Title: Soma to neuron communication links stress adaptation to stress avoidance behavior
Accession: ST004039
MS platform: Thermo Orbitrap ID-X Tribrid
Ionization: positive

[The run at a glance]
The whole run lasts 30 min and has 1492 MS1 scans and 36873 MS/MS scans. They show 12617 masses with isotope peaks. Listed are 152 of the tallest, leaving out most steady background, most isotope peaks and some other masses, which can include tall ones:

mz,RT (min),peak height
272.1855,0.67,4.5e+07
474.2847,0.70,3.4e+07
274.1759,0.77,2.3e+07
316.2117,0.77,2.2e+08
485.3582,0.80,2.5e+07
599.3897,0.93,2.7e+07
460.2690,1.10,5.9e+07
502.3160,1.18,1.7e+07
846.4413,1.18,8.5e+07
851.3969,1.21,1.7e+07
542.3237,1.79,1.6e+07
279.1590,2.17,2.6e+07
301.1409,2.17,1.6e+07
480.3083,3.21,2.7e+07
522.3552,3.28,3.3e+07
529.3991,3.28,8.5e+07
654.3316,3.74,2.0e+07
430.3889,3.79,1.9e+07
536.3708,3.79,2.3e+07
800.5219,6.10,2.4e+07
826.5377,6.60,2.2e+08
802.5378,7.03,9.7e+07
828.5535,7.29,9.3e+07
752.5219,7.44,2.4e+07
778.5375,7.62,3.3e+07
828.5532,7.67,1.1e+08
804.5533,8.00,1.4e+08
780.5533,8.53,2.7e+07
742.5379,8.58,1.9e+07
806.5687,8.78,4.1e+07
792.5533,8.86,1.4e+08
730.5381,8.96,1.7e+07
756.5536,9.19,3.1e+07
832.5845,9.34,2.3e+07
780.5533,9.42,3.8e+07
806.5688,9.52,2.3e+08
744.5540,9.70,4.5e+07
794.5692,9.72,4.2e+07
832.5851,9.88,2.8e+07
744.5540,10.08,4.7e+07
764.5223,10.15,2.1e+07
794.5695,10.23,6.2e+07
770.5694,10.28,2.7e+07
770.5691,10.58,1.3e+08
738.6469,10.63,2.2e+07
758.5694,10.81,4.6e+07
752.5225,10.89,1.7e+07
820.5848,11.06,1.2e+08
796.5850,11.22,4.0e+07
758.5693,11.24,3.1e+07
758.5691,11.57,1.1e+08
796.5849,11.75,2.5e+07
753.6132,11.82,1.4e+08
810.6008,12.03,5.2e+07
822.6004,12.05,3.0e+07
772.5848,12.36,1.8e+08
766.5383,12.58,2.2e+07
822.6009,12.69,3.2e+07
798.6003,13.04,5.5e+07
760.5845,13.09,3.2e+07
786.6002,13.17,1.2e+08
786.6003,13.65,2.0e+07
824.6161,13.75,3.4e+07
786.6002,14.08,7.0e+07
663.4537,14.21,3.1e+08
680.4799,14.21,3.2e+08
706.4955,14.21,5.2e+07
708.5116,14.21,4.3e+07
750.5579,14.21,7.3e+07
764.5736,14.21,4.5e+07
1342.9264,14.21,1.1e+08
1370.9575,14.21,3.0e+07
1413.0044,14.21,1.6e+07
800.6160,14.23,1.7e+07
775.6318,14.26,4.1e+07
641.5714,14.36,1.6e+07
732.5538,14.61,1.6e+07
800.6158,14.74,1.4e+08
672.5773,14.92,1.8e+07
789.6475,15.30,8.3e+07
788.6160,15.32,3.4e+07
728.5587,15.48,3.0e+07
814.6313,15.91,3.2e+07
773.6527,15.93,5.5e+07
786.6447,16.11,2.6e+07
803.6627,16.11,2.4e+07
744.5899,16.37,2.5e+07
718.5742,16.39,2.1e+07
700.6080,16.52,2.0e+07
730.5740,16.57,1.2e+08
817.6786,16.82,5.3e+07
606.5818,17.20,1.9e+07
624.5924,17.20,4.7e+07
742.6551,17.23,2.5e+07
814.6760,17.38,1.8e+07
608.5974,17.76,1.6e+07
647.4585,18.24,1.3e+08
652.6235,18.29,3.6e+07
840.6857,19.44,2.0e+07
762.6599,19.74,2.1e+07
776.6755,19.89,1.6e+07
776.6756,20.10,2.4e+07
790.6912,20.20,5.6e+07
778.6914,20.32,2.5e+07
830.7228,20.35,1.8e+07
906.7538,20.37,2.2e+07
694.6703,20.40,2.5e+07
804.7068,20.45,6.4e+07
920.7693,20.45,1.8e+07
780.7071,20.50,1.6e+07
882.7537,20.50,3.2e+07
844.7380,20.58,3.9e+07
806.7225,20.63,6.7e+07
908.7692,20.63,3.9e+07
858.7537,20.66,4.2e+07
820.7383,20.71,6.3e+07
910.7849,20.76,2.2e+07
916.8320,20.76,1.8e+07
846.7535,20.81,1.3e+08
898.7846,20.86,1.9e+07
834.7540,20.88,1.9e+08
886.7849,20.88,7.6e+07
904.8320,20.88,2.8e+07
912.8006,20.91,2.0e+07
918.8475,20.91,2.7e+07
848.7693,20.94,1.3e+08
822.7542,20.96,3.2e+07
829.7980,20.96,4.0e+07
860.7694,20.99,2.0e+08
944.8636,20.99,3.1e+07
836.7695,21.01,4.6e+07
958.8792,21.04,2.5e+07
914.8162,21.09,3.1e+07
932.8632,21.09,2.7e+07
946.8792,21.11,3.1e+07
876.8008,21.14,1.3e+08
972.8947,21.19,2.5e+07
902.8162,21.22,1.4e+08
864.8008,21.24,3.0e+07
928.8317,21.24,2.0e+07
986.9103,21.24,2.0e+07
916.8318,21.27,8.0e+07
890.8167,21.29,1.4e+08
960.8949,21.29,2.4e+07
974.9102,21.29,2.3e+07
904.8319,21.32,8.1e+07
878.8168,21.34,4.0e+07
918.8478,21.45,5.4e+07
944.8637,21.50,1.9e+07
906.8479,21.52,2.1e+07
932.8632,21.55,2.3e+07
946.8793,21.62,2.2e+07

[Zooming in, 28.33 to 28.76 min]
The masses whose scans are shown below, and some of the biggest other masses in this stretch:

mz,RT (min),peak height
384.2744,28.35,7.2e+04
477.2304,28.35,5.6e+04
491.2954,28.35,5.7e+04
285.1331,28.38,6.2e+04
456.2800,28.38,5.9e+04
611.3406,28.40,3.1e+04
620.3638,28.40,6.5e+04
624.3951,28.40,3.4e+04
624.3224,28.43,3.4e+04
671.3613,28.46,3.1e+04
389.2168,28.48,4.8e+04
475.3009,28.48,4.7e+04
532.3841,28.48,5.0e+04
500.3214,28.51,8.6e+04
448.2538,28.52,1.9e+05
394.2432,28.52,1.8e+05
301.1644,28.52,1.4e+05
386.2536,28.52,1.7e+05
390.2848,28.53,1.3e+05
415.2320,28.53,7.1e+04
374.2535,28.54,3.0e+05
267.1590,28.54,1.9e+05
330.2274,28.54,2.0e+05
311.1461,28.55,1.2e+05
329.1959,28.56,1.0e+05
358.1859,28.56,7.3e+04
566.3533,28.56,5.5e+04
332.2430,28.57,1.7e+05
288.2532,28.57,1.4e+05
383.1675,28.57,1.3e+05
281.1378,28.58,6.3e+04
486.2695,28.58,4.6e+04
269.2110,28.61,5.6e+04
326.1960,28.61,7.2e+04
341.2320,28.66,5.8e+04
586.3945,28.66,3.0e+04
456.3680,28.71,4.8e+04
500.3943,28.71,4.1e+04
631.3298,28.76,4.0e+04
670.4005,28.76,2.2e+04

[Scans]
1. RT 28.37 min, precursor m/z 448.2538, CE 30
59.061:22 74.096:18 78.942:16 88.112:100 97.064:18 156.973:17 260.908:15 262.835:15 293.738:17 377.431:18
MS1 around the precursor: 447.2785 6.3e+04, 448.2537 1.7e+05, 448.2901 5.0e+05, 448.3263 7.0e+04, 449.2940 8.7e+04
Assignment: By mass alone: 97.064 C6H9O+, 88.112 C5H14N+, 74.096 C4H12N+, 59.061 C2H7N2+. No confident formula. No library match. The spectrum may be mixed.

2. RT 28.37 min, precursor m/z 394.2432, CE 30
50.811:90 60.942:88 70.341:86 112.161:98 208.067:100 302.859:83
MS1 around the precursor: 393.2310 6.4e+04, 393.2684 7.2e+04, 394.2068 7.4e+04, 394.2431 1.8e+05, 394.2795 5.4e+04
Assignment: Tentative composition C18H36NO8+. Another ion of the same compound would help confirm this. Much of the strong signal is not assigned to this ion.

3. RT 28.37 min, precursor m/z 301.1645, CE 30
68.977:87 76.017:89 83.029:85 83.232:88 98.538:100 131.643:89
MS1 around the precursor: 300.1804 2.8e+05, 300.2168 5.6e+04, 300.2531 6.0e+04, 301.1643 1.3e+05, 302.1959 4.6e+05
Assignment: Tentative composition C15H25O6+. Another ion of the same compound would help confirm this. Much of the strong signal is not assigned to this ion.

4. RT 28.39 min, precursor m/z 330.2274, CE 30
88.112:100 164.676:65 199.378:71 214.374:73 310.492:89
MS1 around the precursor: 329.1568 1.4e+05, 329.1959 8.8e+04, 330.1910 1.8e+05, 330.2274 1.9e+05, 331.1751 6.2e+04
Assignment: The ion is C17H32NO5+. This scan alone may not settle the call. Much of the strong signal is not assigned to this ion. The spectrum may be mixed.

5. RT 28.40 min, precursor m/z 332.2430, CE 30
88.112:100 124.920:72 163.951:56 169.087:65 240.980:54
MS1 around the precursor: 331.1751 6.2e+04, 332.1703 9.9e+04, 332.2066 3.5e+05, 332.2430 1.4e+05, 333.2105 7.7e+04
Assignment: Tentative composition C17H34NO5+. Much of the strong signal is not assigned to this ion. The spectrum may be mixed.

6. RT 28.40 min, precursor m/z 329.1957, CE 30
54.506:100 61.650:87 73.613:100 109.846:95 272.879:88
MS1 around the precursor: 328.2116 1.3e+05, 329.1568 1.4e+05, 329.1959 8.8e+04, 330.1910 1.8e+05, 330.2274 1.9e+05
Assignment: Tentative composition C17H29O6+. Another ion of the same compound would help confirm this. Much of the strong signal is not assigned to this ion. The spectrum may be mixed.

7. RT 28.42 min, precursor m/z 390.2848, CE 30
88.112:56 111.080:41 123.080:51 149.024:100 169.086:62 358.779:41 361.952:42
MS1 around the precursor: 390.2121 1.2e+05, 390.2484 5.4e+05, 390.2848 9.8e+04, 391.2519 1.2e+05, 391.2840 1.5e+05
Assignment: Tentative composition C20H40NO6+. This scan alone may not settle the call. Confidence 0.87. The spectrum may be mixed.

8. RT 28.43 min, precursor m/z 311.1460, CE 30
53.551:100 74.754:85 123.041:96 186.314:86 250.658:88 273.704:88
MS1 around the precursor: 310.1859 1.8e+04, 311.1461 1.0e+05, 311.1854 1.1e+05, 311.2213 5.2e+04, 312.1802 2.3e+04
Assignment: Tentative composition C14H24NaO6+. Another ion of the same compound would help confirm this. Much of the strong signal is not assigned to this ion. The spectrum may be mixed.

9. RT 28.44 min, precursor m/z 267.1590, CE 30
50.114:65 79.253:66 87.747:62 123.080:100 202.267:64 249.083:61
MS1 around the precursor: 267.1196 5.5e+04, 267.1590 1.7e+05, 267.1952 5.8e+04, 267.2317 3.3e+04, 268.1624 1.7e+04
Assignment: The ion is C15H23O4+. This scan alone may not settle the call. Much of the strong signal is not assigned to this ion.

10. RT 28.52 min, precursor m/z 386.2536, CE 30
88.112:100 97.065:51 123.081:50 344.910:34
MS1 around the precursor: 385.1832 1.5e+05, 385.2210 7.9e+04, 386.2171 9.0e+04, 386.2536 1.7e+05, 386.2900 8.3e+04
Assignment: The ion is C20H36NO6+. Confidence 0.97.

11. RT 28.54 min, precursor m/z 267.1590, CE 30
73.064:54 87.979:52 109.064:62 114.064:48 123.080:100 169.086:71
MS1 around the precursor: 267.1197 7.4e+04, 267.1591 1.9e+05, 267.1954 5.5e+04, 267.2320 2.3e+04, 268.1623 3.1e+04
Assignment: The ion is C15H23O4+. Confidence 0.94.

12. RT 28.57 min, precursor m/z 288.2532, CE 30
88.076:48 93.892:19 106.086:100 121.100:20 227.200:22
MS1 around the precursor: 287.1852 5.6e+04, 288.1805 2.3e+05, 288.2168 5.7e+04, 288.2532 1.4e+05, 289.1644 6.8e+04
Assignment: [M+H]+ of C16H33NO3: Lauryl diethanolamide, CCCCCCCCCCCC(=O)N(CCO)CCO, or an isomer much like it. Confidence 0.97. Likely class: Fatty Acyls.
Ranked candidates for C16H33NO3 [M+H]+:
  Lauryl diethanolamide, CCCCCCCCCCCC(=O)N(CCO)CCO: 16%
  other: 84%

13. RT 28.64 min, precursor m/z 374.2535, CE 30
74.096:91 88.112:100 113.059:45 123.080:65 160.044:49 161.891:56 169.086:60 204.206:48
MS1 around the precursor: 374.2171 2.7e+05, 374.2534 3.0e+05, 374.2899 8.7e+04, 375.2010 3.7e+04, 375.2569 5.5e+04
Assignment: Tentative composition C19H36NO6+. This scan alone may not settle the call. Confidence 0.88. The spectrum may be mixed.

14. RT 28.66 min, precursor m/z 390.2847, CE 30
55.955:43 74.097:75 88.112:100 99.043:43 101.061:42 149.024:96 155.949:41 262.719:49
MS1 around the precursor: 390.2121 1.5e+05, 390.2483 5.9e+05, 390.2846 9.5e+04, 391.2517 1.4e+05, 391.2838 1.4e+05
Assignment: Tentative composition C20H40NO6+. This scan alone may not settle the call. Confidence 0.83. The spectrum may be mixed.

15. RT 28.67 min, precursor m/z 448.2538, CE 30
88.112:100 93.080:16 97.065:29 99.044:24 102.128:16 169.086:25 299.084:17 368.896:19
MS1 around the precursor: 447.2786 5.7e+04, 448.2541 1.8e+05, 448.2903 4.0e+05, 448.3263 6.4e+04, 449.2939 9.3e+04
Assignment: By mass alone: 169.086 C9H13O3+, 102.128 C6H16N+, 99.044 C5H7O2+, 88.112 C5H14N+. No confident formula. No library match. The spectrum may be mixed.

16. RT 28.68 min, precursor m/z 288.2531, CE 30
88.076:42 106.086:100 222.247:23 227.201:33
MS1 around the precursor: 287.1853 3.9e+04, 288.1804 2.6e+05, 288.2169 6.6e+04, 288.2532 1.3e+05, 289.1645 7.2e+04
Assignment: [M+H]+ of C16H33NO3: Lauryl diethanolamide, CCCCCCCCCCCC(=O)N(CCO)CCO, or an isomer much like it. Confidence 0.98. Likely class: Fatty Acyls.
Ranked candidates for C16H33NO3 [M+H]+:
  Lauryl diethanolamide, CCCCCCCCCCCC(=O)N(CCO)CCO: 16%
  other: 84%

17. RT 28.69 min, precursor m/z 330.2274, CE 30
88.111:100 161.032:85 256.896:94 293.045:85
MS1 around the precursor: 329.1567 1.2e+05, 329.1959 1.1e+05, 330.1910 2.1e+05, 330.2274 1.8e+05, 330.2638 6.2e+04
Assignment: Tentative composition C17H32NO5+. Confidence 0.85. The spectrum may be mixed.

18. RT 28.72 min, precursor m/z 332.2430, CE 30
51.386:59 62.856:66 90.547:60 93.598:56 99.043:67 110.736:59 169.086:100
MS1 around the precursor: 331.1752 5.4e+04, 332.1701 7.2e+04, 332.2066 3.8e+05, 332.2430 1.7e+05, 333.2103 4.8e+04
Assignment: Tentative composition C17H34NO5+. This scan alone may not settle the call. Much of the strong signal is not assigned to this ion. The spectrum may be mixed.

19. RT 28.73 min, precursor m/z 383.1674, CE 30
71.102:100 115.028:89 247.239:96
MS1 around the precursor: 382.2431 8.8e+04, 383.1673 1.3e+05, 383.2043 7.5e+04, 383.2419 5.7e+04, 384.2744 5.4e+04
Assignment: Tentative composition C17H28NaO8+. Another ion of the same compound would help confirm this. Much of the strong signal is not assigned to this ion. The spectrum may be mixed.

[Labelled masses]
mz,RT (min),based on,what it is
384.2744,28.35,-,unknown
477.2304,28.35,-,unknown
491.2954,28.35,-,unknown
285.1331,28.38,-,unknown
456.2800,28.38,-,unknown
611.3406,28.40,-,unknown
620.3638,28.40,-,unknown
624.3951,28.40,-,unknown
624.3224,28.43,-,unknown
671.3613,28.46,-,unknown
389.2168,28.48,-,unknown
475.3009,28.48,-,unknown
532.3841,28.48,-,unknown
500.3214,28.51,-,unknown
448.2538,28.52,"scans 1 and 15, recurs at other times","unknown (perhaps background, or a peak's tail)"
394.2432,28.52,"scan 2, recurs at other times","tentatively C18H36NO8+ (the spectrum may be mixed) (perhaps background, or a peak's tail)"
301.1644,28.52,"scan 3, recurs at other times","tentatively C15H25O6+ (the spectrum may be mixed) (perhaps background, or a peak's tail)"
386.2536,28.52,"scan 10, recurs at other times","C20H36NO6+ (perhaps background, or a peak's tail)"
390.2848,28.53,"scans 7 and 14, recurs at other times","tentatively C20H40NO6+ (the spectrum may be mixed) (perhaps background, or a peak's tail)"
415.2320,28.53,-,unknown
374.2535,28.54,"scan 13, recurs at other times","tentatively C19H36NO6+ (the spectrum may be mixed) (perhaps background, or a peak's tail)"
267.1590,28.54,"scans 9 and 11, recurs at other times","probably C15H23O4+ (the spectrum may be mixed) (perhaps background, or a peak's tail)"
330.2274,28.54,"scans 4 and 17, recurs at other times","probably C17H32NO5+ (the spectrum may be mixed) (perhaps background, or a peak's tail)"
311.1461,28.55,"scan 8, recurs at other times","tentatively C14H24NaO6+ (the spectrum may be mixed) (perhaps background, or a peak's tail)"
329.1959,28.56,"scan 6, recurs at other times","tentatively C17H29O6+ (the spectrum may be mixed) (perhaps background, or a peak's tail)"
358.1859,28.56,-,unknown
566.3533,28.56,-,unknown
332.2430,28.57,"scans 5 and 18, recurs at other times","tentatively C17H34NO5+ (the spectrum may be mixed) (perhaps background, or a peak's tail)"
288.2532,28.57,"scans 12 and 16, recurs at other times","Lauryl diethanolamide or an isomer, C16H33NO3 [M+H]+, usually a lab contaminant (perhaps background, or a peak's tail)"
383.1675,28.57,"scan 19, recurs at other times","tentatively C17H28NaO8+ (the spectrum may be mixed) (perhaps background, or a peak's tail)"
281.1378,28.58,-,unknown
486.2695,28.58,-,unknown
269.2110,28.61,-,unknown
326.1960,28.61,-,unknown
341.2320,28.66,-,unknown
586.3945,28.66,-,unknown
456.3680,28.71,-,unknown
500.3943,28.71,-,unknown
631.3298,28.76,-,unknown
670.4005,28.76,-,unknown